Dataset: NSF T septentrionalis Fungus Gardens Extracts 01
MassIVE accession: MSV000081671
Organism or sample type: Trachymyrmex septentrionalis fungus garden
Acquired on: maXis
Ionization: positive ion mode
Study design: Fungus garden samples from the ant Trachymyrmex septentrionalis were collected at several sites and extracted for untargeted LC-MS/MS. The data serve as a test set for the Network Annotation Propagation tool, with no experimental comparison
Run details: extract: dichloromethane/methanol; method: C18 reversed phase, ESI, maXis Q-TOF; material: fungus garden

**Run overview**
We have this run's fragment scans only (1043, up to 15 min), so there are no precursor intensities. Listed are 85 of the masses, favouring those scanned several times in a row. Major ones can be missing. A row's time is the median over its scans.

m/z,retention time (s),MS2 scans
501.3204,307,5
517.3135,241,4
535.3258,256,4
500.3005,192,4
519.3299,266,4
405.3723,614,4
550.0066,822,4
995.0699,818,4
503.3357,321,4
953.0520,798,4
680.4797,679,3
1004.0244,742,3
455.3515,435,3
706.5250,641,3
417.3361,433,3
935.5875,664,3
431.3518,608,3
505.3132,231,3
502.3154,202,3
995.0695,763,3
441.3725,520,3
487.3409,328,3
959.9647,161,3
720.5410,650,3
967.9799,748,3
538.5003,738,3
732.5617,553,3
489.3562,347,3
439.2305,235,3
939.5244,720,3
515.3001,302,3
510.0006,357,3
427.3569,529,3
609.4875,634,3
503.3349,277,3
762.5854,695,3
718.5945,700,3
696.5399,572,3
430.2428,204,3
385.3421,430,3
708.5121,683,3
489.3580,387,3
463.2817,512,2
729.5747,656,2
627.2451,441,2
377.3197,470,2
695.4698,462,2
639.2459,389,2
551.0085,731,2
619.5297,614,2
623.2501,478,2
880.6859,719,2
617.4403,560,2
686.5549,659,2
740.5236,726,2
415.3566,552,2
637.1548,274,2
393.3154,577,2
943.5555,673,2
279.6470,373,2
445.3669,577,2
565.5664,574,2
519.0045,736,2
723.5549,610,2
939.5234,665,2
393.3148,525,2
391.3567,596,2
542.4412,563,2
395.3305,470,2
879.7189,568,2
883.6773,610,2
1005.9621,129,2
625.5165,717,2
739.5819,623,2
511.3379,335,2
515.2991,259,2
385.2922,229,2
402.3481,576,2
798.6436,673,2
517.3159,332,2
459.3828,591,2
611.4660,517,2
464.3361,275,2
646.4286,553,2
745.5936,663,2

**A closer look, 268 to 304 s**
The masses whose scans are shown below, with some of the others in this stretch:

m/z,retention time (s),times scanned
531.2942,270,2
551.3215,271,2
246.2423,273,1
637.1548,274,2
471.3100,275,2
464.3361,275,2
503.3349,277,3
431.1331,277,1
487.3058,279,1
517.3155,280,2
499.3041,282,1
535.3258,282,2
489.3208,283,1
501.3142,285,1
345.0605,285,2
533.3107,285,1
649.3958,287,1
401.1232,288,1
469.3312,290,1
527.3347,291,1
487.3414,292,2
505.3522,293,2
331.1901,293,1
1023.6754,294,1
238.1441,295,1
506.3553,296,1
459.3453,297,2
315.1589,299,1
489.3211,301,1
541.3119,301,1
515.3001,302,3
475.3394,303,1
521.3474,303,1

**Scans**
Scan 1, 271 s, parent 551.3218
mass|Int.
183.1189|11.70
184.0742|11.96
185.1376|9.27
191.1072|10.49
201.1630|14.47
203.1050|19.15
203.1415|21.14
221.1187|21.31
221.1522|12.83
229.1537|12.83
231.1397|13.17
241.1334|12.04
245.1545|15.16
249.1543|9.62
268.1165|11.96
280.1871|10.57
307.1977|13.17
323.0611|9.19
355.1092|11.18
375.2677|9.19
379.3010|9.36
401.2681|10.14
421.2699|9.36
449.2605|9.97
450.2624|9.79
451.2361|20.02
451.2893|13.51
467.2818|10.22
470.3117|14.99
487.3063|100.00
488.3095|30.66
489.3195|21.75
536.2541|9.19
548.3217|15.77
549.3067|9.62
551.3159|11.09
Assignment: Best ion formula, uncertain: C30H47O9+. This scan alone may not settle the call.

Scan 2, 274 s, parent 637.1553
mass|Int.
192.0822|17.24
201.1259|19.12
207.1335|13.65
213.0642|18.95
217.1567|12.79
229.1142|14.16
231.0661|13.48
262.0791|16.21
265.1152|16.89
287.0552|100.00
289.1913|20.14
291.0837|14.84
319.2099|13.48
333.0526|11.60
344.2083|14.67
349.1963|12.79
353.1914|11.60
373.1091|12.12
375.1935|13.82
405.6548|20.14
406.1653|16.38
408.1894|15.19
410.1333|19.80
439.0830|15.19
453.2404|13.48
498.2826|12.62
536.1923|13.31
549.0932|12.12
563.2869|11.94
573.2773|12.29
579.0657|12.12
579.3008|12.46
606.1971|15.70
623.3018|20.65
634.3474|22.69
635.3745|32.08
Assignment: Best ion formula, uncertain: C32H29O14+. This scan alone may not settle the call. Much of the strong signal is not assigned to this ion.

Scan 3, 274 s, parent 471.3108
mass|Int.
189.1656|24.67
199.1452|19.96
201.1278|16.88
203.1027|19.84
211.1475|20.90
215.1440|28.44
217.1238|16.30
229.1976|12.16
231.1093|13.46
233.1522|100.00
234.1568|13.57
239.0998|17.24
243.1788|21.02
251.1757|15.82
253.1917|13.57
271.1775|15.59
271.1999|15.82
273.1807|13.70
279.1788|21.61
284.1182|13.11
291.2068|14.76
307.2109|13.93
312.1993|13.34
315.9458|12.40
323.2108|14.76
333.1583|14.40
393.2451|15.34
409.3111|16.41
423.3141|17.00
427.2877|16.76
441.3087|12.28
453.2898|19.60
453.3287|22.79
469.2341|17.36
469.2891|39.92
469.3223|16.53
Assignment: Best ion formula, uncertain: C29H43O5+. Much of the strong signal is not assigned to this ion.

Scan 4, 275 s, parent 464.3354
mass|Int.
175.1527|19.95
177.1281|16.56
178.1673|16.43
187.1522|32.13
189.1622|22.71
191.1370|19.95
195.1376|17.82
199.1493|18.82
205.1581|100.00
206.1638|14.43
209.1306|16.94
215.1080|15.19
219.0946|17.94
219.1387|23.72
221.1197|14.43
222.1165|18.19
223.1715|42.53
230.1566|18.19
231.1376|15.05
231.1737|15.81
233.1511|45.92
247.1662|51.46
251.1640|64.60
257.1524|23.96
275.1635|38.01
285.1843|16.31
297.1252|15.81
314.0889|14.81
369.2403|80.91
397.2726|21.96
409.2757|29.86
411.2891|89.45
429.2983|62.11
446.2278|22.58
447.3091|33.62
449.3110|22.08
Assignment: Best ion formula, uncertain: C27H46NO5+.

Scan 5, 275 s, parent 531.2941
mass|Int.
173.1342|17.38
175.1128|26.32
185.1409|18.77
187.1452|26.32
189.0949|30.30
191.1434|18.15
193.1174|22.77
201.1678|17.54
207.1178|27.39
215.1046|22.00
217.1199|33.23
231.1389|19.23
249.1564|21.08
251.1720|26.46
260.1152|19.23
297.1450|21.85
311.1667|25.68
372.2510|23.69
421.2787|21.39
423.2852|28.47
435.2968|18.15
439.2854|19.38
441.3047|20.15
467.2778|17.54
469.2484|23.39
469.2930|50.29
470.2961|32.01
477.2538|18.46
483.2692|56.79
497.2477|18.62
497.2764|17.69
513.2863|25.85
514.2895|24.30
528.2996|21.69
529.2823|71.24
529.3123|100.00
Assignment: Losses from the precursor: CH2O2 + H2O to 467.2778.

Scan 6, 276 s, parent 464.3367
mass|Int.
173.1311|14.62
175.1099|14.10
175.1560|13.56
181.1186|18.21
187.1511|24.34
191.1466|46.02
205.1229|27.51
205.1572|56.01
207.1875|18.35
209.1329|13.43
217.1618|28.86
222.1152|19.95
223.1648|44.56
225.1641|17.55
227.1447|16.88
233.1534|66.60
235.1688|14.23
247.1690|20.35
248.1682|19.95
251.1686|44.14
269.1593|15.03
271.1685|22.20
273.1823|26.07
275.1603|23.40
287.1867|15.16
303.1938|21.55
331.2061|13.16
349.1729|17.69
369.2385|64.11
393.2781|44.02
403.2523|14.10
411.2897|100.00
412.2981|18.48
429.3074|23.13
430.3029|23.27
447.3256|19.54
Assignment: Composition C27H46NO5+; not identified further.

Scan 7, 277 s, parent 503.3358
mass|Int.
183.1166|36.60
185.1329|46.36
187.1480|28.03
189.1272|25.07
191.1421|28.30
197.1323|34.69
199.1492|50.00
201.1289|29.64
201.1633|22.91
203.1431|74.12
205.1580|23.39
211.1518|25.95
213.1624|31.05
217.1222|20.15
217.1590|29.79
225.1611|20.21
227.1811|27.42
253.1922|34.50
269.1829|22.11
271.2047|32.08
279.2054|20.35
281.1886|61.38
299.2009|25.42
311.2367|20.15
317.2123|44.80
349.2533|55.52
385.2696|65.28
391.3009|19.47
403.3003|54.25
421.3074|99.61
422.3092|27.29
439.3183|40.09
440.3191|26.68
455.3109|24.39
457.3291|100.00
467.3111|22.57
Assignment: Composition C30H47O6+; not identified further. Estimated probability 0.95.
Chance of each structure for C30H46O6 [M+H]+: 16,23,29-trihydroxy-3-oxo-olean-12-en-28-oic acid, CC1(CO)CCC2(C(=O)O)C(O)CC3(C)C(=CCC4C5(C)CCC(=O)C(C)(CO)C5CCC43C)C2C1 6%; Medicagenic acid, CC1(C)CCC2(C(=O)O)CCC3(C)C(=CCC4C5(C)CC(O)C(O)C(C)(C(=O)O)C5CCC43C)C2C1 4%; none of these 90%
Peak formulas, by exact mass: 183.1166 = C14H15+; 185.1329 = C14H17+; 187.1480 = C14H19+; 189.1272 = C13H17O+; 191.1421 = C13H19O+; 197.1323 = C15H17+; 201.1633 = C15H21+; 203.1431 = C14H19O+; 205.1580 = C14H21O+; 217.1222 = C14H17O2+; 217.1590 = C15H21O+; 271.2047 = C19H27O+; 281.1886 = C20H25O+; 299.2009 = C20H27O2+; 311.2367 = C22H31O+ (loss of C8H16O5); 317.2123 = C20H29O3+ (loss of C10H18O3); 391.3009 = C28H39O+; 403.3003 = C29H39O+; 439.3183 = C29H43O3+ (loss of CH2O2 + H2O); 457.3291 = C29H45O4+ (loss of CH2O2)

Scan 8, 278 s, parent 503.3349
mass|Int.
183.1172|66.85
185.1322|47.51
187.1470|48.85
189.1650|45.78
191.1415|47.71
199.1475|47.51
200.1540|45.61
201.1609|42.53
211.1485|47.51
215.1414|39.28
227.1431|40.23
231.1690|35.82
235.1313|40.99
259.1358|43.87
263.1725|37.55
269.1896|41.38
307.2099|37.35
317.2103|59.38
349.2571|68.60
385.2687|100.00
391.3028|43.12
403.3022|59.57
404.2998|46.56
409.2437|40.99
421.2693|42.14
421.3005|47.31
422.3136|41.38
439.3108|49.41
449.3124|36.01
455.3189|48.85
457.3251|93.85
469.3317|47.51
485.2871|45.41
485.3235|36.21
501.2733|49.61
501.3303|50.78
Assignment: Best ion formula, uncertain: C30H47O6+.

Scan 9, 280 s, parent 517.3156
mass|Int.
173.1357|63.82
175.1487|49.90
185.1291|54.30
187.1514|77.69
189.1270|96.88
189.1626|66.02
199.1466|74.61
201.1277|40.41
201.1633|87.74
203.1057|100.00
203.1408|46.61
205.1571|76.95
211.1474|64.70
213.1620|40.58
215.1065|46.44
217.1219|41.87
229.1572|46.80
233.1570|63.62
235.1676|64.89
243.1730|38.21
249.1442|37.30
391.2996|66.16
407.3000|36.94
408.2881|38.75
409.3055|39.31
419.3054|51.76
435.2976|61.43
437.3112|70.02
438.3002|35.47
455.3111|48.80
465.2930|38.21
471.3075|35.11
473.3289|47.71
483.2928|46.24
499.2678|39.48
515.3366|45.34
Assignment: Composition C30H45O7+; not identified further. This scan alone may not settle the call.

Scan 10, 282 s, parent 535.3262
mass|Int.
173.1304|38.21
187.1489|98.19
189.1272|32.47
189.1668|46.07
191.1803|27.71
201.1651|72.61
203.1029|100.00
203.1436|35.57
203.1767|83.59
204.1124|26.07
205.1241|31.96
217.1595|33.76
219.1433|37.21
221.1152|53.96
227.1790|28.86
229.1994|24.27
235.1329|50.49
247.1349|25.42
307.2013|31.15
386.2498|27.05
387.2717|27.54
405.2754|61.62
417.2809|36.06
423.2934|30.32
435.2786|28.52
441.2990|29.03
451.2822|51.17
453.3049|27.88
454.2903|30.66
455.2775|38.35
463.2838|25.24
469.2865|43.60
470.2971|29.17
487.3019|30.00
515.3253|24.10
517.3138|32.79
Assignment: Best ion formula, uncertain: C30H47O8+. This scan alone may not settle the call.

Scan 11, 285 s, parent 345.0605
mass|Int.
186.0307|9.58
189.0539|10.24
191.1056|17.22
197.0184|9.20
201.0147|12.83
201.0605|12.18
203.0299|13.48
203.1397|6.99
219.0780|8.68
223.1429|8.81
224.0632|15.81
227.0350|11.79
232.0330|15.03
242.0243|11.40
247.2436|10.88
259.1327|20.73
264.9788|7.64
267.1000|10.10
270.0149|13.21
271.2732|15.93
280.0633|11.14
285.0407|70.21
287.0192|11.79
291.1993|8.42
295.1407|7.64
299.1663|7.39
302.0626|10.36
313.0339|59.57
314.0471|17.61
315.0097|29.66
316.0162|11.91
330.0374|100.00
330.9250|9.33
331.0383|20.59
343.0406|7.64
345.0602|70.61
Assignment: Best ion formula, uncertain: C17H13O8+.

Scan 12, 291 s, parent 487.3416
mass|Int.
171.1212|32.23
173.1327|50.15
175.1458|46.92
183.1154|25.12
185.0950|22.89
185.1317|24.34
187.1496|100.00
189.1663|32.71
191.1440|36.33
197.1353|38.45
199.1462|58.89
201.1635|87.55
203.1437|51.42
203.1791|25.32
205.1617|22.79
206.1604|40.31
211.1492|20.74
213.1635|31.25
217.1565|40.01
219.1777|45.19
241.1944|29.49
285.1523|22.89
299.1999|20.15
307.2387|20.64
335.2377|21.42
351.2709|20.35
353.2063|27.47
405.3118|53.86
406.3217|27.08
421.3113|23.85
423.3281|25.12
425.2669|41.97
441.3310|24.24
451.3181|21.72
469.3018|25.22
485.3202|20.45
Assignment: Composition C30H47O5+; not identified further.

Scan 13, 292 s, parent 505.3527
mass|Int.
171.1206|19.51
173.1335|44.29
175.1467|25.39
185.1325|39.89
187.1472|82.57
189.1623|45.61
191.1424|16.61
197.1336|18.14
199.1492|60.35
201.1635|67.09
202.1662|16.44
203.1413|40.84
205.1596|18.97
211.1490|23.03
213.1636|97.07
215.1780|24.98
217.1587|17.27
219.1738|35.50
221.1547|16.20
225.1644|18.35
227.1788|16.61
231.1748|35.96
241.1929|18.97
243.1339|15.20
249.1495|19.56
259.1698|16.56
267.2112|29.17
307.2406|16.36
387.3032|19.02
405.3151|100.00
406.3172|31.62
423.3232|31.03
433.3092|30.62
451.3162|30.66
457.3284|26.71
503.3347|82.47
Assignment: Ion C30H49O6+, likely [M+H]+ of C30H48O6; structure open. Estimated probability 0.97.
Peak formulas, by exact mass: 185.1325 = C14H17+; 187.1472 = C14H19+; 191.1424 = C13H19O+; 201.1635 = C15H21+; 211.1490 = C16H19+; 213.1636 = C16H21+; 217.1587 = C15H21O+; 219.1738 = C15H23O+; 225.1644 = C17H21+; 227.1788 = C17H23+; 231.1748 = C16H23O+; 249.1495 = C15H21O3+; 259.1698 = C17H23O2+; 267.2112 = C20H27+; 387.3032 = C29H39+; 405.3151 = C29H41O+; 433.3092 = C30H41O2+

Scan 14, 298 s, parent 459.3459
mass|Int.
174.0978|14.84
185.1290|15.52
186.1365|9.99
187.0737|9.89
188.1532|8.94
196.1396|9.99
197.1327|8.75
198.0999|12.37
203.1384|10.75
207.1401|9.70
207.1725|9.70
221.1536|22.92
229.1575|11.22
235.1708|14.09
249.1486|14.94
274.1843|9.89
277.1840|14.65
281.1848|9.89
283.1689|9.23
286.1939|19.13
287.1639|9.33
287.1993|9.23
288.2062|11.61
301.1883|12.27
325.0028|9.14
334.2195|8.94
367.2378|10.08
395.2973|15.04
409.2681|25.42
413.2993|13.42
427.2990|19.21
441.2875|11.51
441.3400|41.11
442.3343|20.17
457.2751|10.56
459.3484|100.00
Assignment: Best ion formula, uncertain: C29H47O4+.

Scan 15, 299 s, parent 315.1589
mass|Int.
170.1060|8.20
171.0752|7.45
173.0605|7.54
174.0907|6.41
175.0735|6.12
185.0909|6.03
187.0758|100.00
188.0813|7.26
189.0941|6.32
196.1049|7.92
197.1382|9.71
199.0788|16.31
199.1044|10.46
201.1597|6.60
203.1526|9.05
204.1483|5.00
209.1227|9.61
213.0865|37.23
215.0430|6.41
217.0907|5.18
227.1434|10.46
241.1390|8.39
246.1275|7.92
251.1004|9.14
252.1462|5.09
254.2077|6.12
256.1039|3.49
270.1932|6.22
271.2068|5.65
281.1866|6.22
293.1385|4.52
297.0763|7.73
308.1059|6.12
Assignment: Composition C19H23O4+; not identified further. Estimated probability 0.93.
Peak formulas, by exact mass: 173.0605 = C11H9O2+ (loss of C8H14O2); 187.0758 = C12H11O2+ (loss of C7H12O2); 227.1434 = C16H19O+ (loss of C3H4O3)

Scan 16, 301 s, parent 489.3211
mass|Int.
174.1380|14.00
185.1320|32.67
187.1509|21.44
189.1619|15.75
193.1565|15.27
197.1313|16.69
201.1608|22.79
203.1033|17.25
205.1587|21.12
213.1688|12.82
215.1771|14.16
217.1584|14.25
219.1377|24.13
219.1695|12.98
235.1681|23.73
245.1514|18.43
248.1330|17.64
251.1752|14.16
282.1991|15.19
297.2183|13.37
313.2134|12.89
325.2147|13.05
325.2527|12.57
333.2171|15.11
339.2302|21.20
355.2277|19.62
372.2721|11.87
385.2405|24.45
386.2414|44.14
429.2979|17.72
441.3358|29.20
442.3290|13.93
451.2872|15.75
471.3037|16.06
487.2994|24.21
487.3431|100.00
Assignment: Best ion formula, uncertain: C29H45O6+.

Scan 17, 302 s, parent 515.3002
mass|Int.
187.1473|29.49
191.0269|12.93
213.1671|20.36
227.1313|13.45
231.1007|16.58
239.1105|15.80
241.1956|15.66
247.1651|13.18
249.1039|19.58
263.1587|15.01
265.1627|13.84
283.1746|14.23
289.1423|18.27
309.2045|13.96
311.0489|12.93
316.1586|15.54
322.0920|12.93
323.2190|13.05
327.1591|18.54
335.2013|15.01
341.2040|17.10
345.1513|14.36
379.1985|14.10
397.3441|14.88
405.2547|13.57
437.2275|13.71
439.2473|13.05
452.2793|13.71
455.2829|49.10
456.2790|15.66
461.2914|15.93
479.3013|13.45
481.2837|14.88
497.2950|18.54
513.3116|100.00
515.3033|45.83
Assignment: Best ion formula, uncertain: C30H43O7+.

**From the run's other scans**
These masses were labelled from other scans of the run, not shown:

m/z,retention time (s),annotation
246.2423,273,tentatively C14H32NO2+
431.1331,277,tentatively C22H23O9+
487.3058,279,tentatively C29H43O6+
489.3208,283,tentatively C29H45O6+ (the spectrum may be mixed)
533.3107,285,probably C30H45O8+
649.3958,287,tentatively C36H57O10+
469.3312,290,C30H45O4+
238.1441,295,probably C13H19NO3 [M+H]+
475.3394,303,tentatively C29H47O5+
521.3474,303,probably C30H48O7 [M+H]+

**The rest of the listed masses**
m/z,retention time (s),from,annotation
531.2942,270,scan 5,unlabelled
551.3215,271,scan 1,tentatively C30H47O9+
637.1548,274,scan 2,tentatively C32H29O14+ (the spectrum may be mixed)
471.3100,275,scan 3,tentatively C29H43O5+ (the spectrum may be mixed)
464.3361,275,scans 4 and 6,tentatively C27H46NO5+
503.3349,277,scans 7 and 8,C30H47O6+
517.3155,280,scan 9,probably C30H45O7+
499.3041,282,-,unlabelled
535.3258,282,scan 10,tentatively C30H47O8+
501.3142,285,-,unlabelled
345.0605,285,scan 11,tentatively C17H13O8+
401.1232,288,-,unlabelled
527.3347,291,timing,probably [M+Na]+ of the molecule that gives 505.3522 (C30H48O6)
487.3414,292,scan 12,probably C30H47O5+
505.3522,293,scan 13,probably C30H48O6 [M+H]+
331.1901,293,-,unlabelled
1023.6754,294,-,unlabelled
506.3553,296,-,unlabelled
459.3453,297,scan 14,tentatively C29H47O4+
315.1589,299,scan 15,C19H23O4+
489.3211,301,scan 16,tentatively C29H45O6+
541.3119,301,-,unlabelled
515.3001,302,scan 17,tentatively C30H43O7+

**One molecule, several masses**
- At 293 s, 2 masses probably come from one molecule, C30H48O6: 505.3522 [M+H]+ and 527.3347 [M+Na]+.